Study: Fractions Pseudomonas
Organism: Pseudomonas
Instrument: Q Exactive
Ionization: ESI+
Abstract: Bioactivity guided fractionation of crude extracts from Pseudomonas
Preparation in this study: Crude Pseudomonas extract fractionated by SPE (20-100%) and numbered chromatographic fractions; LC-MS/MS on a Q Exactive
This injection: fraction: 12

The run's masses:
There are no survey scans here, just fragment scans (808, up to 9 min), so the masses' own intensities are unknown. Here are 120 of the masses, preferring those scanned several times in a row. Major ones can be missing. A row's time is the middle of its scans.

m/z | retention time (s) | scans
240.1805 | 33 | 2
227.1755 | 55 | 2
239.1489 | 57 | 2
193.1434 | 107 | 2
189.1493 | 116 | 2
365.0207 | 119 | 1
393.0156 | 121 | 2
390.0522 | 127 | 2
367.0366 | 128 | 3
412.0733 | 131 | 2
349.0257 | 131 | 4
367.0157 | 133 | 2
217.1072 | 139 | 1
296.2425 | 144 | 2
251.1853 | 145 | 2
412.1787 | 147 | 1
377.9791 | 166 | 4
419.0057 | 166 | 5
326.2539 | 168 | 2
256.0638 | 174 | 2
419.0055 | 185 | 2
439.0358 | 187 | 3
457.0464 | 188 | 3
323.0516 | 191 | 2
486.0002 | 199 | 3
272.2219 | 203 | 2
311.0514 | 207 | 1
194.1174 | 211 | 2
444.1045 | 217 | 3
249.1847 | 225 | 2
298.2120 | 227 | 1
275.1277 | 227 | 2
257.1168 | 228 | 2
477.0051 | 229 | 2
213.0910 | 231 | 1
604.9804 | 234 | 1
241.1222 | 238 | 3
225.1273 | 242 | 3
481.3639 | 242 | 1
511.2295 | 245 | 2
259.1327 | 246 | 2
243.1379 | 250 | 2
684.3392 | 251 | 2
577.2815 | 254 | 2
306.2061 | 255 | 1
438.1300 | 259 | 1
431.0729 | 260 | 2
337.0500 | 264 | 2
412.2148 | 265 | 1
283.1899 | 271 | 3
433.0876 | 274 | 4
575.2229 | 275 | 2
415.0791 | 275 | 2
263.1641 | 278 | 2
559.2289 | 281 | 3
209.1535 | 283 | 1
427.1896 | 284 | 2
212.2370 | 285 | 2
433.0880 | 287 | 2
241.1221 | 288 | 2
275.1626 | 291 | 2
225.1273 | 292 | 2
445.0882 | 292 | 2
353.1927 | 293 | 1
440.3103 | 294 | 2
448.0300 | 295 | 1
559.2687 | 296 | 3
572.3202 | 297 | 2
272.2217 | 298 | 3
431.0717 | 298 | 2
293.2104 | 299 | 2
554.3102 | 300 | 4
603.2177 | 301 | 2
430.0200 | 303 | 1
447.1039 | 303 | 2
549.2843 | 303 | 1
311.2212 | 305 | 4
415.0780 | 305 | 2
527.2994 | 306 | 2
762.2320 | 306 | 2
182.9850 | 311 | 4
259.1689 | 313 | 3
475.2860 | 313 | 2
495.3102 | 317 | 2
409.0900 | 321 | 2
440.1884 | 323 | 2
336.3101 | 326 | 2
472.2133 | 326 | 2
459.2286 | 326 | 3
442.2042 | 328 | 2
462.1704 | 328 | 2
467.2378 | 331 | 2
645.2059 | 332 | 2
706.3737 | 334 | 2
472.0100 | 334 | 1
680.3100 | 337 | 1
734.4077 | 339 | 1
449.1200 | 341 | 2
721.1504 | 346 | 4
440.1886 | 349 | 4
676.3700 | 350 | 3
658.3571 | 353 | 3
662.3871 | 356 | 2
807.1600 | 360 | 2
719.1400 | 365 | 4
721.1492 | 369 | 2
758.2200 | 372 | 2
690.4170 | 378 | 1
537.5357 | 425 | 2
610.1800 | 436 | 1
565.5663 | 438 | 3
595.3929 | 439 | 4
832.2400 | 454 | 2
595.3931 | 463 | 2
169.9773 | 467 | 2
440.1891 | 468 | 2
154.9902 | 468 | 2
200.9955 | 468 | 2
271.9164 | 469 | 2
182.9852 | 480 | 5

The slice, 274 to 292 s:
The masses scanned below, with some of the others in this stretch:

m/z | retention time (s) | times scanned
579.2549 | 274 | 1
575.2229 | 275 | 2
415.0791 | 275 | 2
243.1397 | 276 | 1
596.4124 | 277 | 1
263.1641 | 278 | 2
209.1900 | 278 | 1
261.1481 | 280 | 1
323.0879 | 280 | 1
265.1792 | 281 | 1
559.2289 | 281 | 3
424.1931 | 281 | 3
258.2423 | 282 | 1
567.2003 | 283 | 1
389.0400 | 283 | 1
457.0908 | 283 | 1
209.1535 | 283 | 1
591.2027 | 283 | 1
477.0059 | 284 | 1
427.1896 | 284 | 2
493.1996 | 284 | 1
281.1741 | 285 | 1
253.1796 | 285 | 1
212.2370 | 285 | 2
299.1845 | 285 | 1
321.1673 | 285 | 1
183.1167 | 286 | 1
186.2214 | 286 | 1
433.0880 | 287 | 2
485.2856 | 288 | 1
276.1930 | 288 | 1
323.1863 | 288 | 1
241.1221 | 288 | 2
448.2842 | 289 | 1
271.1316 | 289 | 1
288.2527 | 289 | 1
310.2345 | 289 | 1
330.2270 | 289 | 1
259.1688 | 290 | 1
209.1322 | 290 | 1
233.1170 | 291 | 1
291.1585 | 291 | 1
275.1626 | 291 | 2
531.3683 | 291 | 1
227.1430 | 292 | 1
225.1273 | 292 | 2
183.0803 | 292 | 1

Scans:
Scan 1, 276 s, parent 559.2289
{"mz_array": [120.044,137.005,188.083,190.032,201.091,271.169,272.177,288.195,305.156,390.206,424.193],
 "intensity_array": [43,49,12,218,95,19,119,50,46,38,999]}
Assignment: Tentative composition C29H39N2O5S2+. Estimated probability 0.68.
Peaks: 424.193 = C25H30NO3S+ (C4H9NO2S lost) | 305.156 = C18H25O2S+ | 288.195 = C18H26NO2+ | 272.177 = C18H24O2+• | 201.091 = C13H13O2+ | 190.032 = C10H8NOS+ | 137.005 = C7H5OS+ | 120.044 = C7H6NO+

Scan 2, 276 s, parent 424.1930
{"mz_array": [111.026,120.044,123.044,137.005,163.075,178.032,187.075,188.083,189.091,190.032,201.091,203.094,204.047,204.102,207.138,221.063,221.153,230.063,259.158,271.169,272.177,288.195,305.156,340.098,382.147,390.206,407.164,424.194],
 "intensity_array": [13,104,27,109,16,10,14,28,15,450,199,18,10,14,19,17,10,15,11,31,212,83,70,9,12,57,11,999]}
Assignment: Mass differences fit H2S to 390.206. Formula candidates: C25H30NO3S+ 0.76. If right, neutral C25H29NO3S, [M+H]+. If C25H30NO3S+: assigned ions: 390.206 C25H28NO3+, 305.156 C18H25O2S+, 288.195 C18H26NO2+, 271.169 C18H23O2+, 207.138 C13H19O2+, 201.091 C13H13O2+, 190.032 C10H8NOS+, 137.005 C7H5OS+, 123.044 C7H7O2+, 120.044 C7H6NO+. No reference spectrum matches.

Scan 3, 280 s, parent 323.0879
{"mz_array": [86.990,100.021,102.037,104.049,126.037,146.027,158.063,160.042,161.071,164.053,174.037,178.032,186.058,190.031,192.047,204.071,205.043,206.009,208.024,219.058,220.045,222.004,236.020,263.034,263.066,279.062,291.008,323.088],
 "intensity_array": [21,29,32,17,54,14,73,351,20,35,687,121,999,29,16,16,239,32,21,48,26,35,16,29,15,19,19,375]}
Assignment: C15H19N2O2S2+; most likely C15H18N2O2S2 as [M+H]+. No structure assigned. Estimated probability 0.91.
Peaks: 323.088 = C15H19N2O2S2+ (precursor) | 219.058 = C11H11N2OS+ (C4H8OS lost) | 205.043 = C10H9N2OS+ (C5H10OS lost) | 186.058 = C8H12NO2S+ (C7H7NS lost) | 178.032 = C9H8NOS+ (C6H11NOS lost) | 174.037 = C10H8NS+ (C5H11NO2S lost) | 160.042 = C6H10NO2S+ (C9H9NS lost) | 158.063 = C7H12NOS+ (C8H7NOS lost) | 126.037 = C6H8NS+ (C9H11NO2S lost)
Possible structures for C15H18N2O2S2 [M+H]+ (probability): COC(=O)C1CSC(C2CSC(c3ccccc3)=N2)N1C (in silico), p=12% | CN1C(C2CSC(c3ccccc3)=N2)SCC1(C)C(=O)O (in silico), p=4% | not listed, p=84%

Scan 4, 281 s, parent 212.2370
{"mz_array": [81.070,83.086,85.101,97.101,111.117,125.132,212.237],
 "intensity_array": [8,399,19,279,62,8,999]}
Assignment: The ion is C14H30N+. Estimated probability 1.00.
Peaks: 212.237 = C14H30N+ (precursor) | 111.117 = C8H15+ (C6H15N lost) | 97.101 = C7H13+ (C7H17N lost) | 85.101 = C6H13+ (C8H17N lost) | 83.086 = C6H11+ (C8H19N lost)

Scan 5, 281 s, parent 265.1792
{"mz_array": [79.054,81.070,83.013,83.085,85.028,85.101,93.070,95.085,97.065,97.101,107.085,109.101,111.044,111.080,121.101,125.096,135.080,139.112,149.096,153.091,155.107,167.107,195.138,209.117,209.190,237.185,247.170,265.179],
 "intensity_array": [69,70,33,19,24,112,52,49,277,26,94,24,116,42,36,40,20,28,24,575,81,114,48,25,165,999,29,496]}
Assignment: The ion is C16H25O3+. Estimated probability 0.96.
Peaks: 265.179 = C16H25O3+ (precursor) | 237.185 = C15H25O2+ (CO lost) | 209.190 = C14H25O+ (C2O2 lost) | 195.138 = C12H19O2+ (C4H6O lost) | 167.107 = C10H15O2+ (C6H10O lost) | 155.107 = C9H15O2+ (C7H10O lost) | 153.091 = C9H13O2+ (C7H12O lost) | 125.096 = C8H13O+ (C8H12O2 lost) | 111.080 = C7H11O+ (C9H14O2 lost) | 111.044 = C6H7O2+ (C10H18O lost) | 107.085 = C8H11+ (C8H14O3 lost) | 97.065 = C6H9O+ (C10H16O2 lost) | 95.085 = C7H11+ (C9H14O3 lost) | 93.070 = C7H9+ (C9H16O3 lost) | 85.101 = C6H13+ (C10H12O3 lost) | 81.070 = C6H9+ (C10H16O3 lost) | 79.054 = C6H7+ (C10H18O3 lost)

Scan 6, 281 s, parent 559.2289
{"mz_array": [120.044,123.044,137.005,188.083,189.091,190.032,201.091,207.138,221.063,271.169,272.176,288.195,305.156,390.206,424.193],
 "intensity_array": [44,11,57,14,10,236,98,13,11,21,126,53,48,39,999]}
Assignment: Tentative composition C29H39N2O5S2+. Estimated probability 0.68.
Peaks: 424.193 = C25H30NO3S+ (C4H9NO2S lost) | 305.156 = C18H25O2S+ | 288.195 = C18H26NO2+ | 272.176 = C18H24O2+• | 201.091 = C13H13O2+ | 190.032 = C10H8NOS+ | 137.005 = C7H5OS+ | 120.044 = C7H6NO+

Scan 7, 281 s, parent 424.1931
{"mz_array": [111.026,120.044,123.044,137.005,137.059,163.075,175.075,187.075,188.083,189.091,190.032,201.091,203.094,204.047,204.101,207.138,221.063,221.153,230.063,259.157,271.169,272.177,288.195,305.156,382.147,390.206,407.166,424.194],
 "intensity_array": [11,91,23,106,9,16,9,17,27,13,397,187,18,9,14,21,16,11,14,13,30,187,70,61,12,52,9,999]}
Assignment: Mass differences fit H2S to 390.206. Formula candidates: C25H30NO3S+ 0.80. If right, neutral C25H29NO3S, [M+H]+. If C25H30NO3S+: assigned product ions: 390.206 C25H28NO3+, 305.156 C18H25O2S+, 288.195 C18H26NO2+, 271.169 C18H23O2+, 207.138 C13H19O2+, 201.091 C13H13O2+, 190.032 C10H8NOS+, 187.075 C12H11O2+, 137.005 C7H5OS+, 123.044 C7H7O2+, 120.044 C7H6NO+. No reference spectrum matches.

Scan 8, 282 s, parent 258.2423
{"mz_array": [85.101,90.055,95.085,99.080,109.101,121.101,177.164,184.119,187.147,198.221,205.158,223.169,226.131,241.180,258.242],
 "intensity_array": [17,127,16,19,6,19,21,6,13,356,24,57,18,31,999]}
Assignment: C15H32NO2+; most likely C15H31NO2 as [M+H]+. No structure assigned. Estimated probability 0.96. Likely class: Carboxylic acids and derivatives.
Peaks: 258.242 = C15H32NO2+ (precursor) | 198.221 = C13H28N+ (C2H4O2 lost) | 177.164 = C13H21+ | 121.101 = C9H13+ | 99.080 = C6H11O+ (C9H21NO lost) | 95.085 = C7H11+ | 90.055 = C3H8NO2+ (C12H24 lost) | 85.101 = C6H13+ (C9H19NO2 lost)
Possible structures for C15H31NO2 [M+H]+ (probability): 3-(dodecylamino)propanoic acid, CCCCCCCCCCCCNCCC(=O)O, p=23% | not listed, p=77%

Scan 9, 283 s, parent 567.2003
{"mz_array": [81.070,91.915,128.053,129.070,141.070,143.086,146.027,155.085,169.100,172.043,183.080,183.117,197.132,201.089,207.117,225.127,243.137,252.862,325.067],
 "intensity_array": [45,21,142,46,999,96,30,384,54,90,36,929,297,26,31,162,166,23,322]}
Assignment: Small ions: 169.100 C13H13+, 155.085 C12H11+, 143.086 C11H11+, 141.070 C11H9+. Formula candidates: C26H35N2O10S+ 0.18. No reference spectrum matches.

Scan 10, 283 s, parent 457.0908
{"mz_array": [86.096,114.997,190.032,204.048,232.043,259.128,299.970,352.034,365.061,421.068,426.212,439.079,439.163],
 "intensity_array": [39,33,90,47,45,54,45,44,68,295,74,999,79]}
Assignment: Mass differences fit H2O to 439.079, 2 H2O to 421.068. Formula candidates: C18H21N2O10S+ 0.52. If right, neutral C18H20N2O10S, [M+H]+. If C18H21N2O10S+: fragment formulas: 439.079 C18H19N2O9S+, 421.068 C18H17N2O8S+, 365.061 C15H13N2O9+, 352.034 C11H14NO10S+, 232.043 C12H10NO2S+, 204.048 C11H10NOS+, 190.032 C10H8NOS+. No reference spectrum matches.

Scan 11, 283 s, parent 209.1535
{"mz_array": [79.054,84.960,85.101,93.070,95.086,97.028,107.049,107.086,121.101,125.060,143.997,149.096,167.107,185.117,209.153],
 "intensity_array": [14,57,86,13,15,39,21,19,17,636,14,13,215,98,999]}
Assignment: C13H21O2+; most likely C13H20O2 as [M+H]+. No structure assigned. Estimated probability 0.93.
Peaks: 209.153 = C13H21O2+ (precursor) | 167.107 = C10H15O2+ (C3H6 lost) | 125.060 = C7H9O2+ (C6H12 lost) | 97.028 = C5H5O2+ (C8H16 lost) | 85.101 = C6H13+ (C7H8O2 lost)
Possible structures for C13H20O2 [M+H]+ (probability): 2-Hexyl-5-methylresorcinol, CCCCCCc1c(O)cc(C)cc1O, p=13% | 3-hexyl-5-methoxyphenol, CCCCCCc1cc(O)cc(OC)c1, p=6% | not listed, p=81%

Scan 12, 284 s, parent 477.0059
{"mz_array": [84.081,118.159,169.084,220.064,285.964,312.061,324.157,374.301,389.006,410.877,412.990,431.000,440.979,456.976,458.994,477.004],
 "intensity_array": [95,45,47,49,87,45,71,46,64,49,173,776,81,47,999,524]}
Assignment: Mass differences fit H2O to 458.994, CH2O2 to 431.000, CH2O2 + H2O to 412.990. Small ions: 84.081 C5H10N+. Formula candidates: C16H11F2N2O11S+ 0.21. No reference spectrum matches.

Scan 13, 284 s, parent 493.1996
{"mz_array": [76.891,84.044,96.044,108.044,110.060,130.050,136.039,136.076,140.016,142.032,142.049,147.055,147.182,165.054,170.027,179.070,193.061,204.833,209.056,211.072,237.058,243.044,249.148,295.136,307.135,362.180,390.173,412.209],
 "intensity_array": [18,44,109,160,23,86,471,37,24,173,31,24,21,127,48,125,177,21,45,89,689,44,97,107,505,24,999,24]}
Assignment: Small ions: 130.050 C5H8NO3+. Formula candidates: C24H33N2O7S+ 0.20. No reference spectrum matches.

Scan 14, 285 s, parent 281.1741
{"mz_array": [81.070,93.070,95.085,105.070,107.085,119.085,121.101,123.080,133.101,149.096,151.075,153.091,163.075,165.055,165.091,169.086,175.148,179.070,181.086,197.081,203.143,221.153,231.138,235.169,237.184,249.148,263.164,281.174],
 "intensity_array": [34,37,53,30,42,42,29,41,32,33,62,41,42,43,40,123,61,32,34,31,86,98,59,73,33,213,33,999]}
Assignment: The ion is C16H25O4+. Estimated probability 0.99.
Peaks: 281.174 = C16H25O4+ (precursor) | 263.164 = C16H23O3+ (H2O lost) | 249.148 = C15H21O3+ (CH4O lost) | 237.184 = C15H25O2+ (CO2 lost) | 235.169 = C15H23O2+ (CH2O2 lost) | 231.138 = C15H19O2+ | 221.153 = C14H21O2+ (C2H4O2 lost) | 203.143 = C14H19O+ (C2H6O3 lost) | 197.081 = C10H13O4+ (C6H12 lost) | 181.086 = C10H13O3+ (C6H12O lost) | 179.070 = C10H11O3+ (C6H14O lost) | 175.148 = C13H19+ (C3H6O4 lost) | 169.086 = C9H13O3+ (C7H12O lost) | 165.091 = C10H13O2+ (C6H12O2 lost) | 165.055 = C9H9O3+ (C7H16O lost) | 163.075 = C10H11O2+ (C6H14O2 lost) | 153.091 = C9H13O2+ (C7H12O2 lost) | 151.075 = C9H11O2+ (C7H14O2 lost) | 149.096 = C10H13O+ (C6H12O3 lost) | 133.101 = C10H13+ (C6H12O4 lost) | 123.080 = C8H11O+ (C8H14O3 lost) | 121.101 = C9H13+ (C7H12O4 lost) | 119.085 = C9H11+ (C7H14O4 lost) | 107.085 = C8H11+ (C8H14O4 lost) | 105.070 = C8H9+ (C8H16O4 lost) | 95.085 = C7H11+ (C9H14O4 lost) | 93.070 = C7H9+ (C9H16O4 lost) | 81.070 = C6H9+

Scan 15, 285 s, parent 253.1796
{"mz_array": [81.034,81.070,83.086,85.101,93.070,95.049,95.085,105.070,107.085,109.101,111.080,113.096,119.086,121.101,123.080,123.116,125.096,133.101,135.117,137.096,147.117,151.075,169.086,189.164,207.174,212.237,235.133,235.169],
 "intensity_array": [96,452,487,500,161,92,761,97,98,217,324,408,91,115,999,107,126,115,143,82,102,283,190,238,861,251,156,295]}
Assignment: The ion is C15H25O3+. Estimated probability 0.99.
Peaks: 235.169 = C15H23O2+ (H2O lost) | 207.174 = C14H23O+ (CH2O2 lost) | 189.164 = C14H21+ (CH2O2 + H2O lost) | 169.086 = C9H13O3+ (C6H12 lost) | 151.075 = C9H11O2+ (C6H14O lost) | 147.117 = C11H15+ (C4H10O3 lost) | 137.096 = C9H13O+ (C6H12O2 lost) | 135.117 = C10H15+ (C5H10O3 lost) | 133.101 = C10H13+ (C5H12O3 lost) | 125.096 = C8H13O+ (C7H12O2 lost) | 123.116 = C9H15+ (C6H10O3 lost) | 123.080 = C8H11O+ (C7H14O2 lost) | 121.101 = C9H13+ (C6H12O3 lost) | 119.086 = C9H11+ (C6H14O3 lost) | 113.096 = C7H13O+ (C8H12O2 lost) | 111.080 = C7H11O+ (C8H14O2 lost) | 109.101 = C8H13+ (C7H12O3 lost) | 107.085 = C8H11+ (C7H14O3 lost) | 105.070 = C8H9+ (C7H16O3 lost) | 95.085 = C7H11+ (C8H14O3 lost) | 95.049 = C6H7O+ (C9H18O2 lost) | 93.070 = C7H9+ (C8H16O3 lost) | 85.101 = C6H13+ (C9H12O3 lost) | 83.086 = C6H11+ (C9H14O3 lost) | 81.070 = C6H9+ (C9H16O3 lost) | 81.034 = C5H5O+ (C10H20O2 lost)

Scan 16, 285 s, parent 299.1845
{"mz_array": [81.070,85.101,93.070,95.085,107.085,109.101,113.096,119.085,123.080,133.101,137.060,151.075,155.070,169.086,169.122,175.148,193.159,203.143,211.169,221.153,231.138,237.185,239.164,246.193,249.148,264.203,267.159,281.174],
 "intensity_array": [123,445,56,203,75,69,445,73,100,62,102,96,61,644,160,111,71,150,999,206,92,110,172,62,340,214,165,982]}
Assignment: The ion is C16H27O5+. Estimated probability 0.95.
Peaks: 281.174 = C16H25O4+ (H2O lost) | 267.159 = C15H23O4+ (CH4O lost) | 249.148 = C15H21O3+ | 239.164 = C14H23O3+ (C2H4O2 lost) | 237.185 = C15H25O2+ (CH2O3 lost) | 231.138 = C15H19O2+ | 221.153 = C14H21O2+ (C2H6O3 lost) | 211.169 = C13H23O2+ (C3H4O3 lost) | 203.143 = C14H19O+ | 193.159 = C13H21O+ (C3H6O4 lost) | 175.148 = C13H19+ (C3H8O5 lost) | 169.122 = C10H17O2+ (C6H10O3 lost) | 169.086 = C9H13O3+ (C7H14O2 lost) | 155.070 = C8H11O3+ (C8H16O2 lost) | 151.075 = C9H11O2+ (C7H16O3 lost) | 137.060 = C8H9O2+ (C8H18O3 lost) | 133.101 = C10H13+ (C6H14O5 lost) | 123.080 = C8H11O+ (C8H16O4 lost) | 119.085 = C9H11+ (C7H16O5 lost) | 113.096 = C7H13O+ (C9H14O4 lost) | 109.101 = C8H13+ (C8H14O5 lost) | 107.085 = C8H11+ (C8H16O5 lost) | 95.085 = C7H11+ | 93.070 = C7H9+ | 85.101 = C6H13+ | 81.070 = C6H9+

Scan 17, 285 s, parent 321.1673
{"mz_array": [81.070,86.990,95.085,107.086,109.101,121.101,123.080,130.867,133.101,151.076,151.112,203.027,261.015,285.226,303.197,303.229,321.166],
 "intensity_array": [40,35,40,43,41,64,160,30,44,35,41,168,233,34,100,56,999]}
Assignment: The ion is C16H26NaO5+. This ion alone may not settle the call.

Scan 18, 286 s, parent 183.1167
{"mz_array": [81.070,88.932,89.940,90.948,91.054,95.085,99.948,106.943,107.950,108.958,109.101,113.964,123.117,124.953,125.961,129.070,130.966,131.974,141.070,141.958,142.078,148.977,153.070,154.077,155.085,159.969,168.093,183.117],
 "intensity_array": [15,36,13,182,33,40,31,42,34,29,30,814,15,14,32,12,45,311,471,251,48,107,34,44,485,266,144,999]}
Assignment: Tentative composition C14H15+.

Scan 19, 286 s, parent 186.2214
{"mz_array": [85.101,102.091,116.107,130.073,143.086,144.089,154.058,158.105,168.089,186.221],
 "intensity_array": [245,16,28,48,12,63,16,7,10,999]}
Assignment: The ion is C12H28N+. Estimated probability 1.00. Likely class: Organonitrogen compounds.
Peaks: 186.221 = C12H28N+ (precursor) | 85.101 = C6H13+ (C6H15N lost)

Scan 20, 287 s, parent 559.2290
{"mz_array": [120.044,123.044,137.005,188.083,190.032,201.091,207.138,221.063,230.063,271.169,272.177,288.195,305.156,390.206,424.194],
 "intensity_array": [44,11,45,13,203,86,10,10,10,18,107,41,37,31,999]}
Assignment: Tentative composition C29H39N2O5S2+. Estimated probability 0.68.
Peaks: 424.194 = C25H30NO3S+ (C4H9NO2S lost) | 288.195 = C18H26NO2+ | 272.177 = C18H24O2+• | 201.091 = C13H13O2+ | 190.032 = C10H8NOS+ | 137.005 = C7H5OS+ | 120.044 = C7H6NO+

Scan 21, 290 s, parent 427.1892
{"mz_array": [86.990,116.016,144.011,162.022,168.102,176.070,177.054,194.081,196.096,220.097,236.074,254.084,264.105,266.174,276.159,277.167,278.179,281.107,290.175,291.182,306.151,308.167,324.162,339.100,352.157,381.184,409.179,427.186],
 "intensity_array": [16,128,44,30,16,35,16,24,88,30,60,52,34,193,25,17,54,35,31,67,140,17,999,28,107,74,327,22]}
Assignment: C20H31N2O6S+; most likely C20H30N2O6S as [M+H]+. No structure assigned. Estimated probability 0.96. Likely class: Carboxylic acids and derivatives.
Peaks: 427.186 = C20H31N2O6S+ (precursor) | 409.179 = C20H29N2O5S+ (H2O lost) | 381.184 = C19H29N2O4S+ (CH2O2 lost) | 352.157 = C18H26NO4S+ (C2H5NO2 lost) | 324.162 = C17H26NO3S+ (C3H5NO3 lost) | 306.151 = C17H24NO2S+ (C3H7NO4 lost) | 266.174 = C15H24NO3+ (C5H7NO3S lost) | 254.084 = C12H16NO3S+ (C8H15NO3 lost) | 236.074 = C12H14NO2S+ (C8H17NO4 lost) | 196.096 = C10H14NO3+ | 144.011 = C5H6NO2S+ | 116.016 = C4H6NOS+

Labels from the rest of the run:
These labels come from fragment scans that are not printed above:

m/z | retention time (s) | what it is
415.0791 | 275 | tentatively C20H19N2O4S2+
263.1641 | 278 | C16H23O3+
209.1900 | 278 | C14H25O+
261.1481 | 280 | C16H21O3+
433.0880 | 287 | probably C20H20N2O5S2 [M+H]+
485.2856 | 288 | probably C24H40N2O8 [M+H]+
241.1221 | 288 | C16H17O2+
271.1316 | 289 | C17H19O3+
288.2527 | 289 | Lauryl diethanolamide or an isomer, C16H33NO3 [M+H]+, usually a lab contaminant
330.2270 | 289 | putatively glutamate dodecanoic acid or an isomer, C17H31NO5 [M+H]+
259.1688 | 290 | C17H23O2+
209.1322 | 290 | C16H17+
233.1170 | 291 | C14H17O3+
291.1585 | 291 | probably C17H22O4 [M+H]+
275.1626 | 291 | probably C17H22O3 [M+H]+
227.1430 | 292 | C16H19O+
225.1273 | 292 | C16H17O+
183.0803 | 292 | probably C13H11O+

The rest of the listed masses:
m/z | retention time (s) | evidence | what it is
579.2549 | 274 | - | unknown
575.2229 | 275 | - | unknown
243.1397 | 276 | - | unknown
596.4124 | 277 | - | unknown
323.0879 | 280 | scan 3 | probably C15H18N2O2S2 [M+H]+
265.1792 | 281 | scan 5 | C16H25O3+
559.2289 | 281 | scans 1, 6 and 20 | tentatively C29H39N2O5S2+
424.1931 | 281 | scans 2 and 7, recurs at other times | unknown (perhaps background, or a peak's tail)
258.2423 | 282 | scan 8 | probably C15H31NO2 [M+H]+
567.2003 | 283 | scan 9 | unknown
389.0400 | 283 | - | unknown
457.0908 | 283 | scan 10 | unknown
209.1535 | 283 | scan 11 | probably C13H20O2 [M+H]+
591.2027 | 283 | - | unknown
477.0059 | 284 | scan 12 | unknown
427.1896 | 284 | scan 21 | probably C20H30N2O6S [M+H]+
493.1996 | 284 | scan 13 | unknown
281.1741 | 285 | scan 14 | C16H25O4+
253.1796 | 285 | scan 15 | C15H25O3+
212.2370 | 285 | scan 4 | C14H30N+
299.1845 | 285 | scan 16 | C16H27O5+
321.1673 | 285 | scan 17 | probably C16H26NaO5+
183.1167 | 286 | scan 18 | tentatively C14H15+
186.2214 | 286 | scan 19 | C12H28N+
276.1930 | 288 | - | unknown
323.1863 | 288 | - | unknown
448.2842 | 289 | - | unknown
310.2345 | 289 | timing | probably [M+Na]+ of the molecule that gives 288.2527 (Lauryl diethanolamide or an isomer), usually a lab contaminant
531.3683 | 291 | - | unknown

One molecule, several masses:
- At 289 s, 2 masses probably come from one molecule, Lauryl diethanolamide or an isomer (C16H33NO3), usually a lab contaminant: 288.2527 [M+H]+ and 310.2345 [M+Na]+.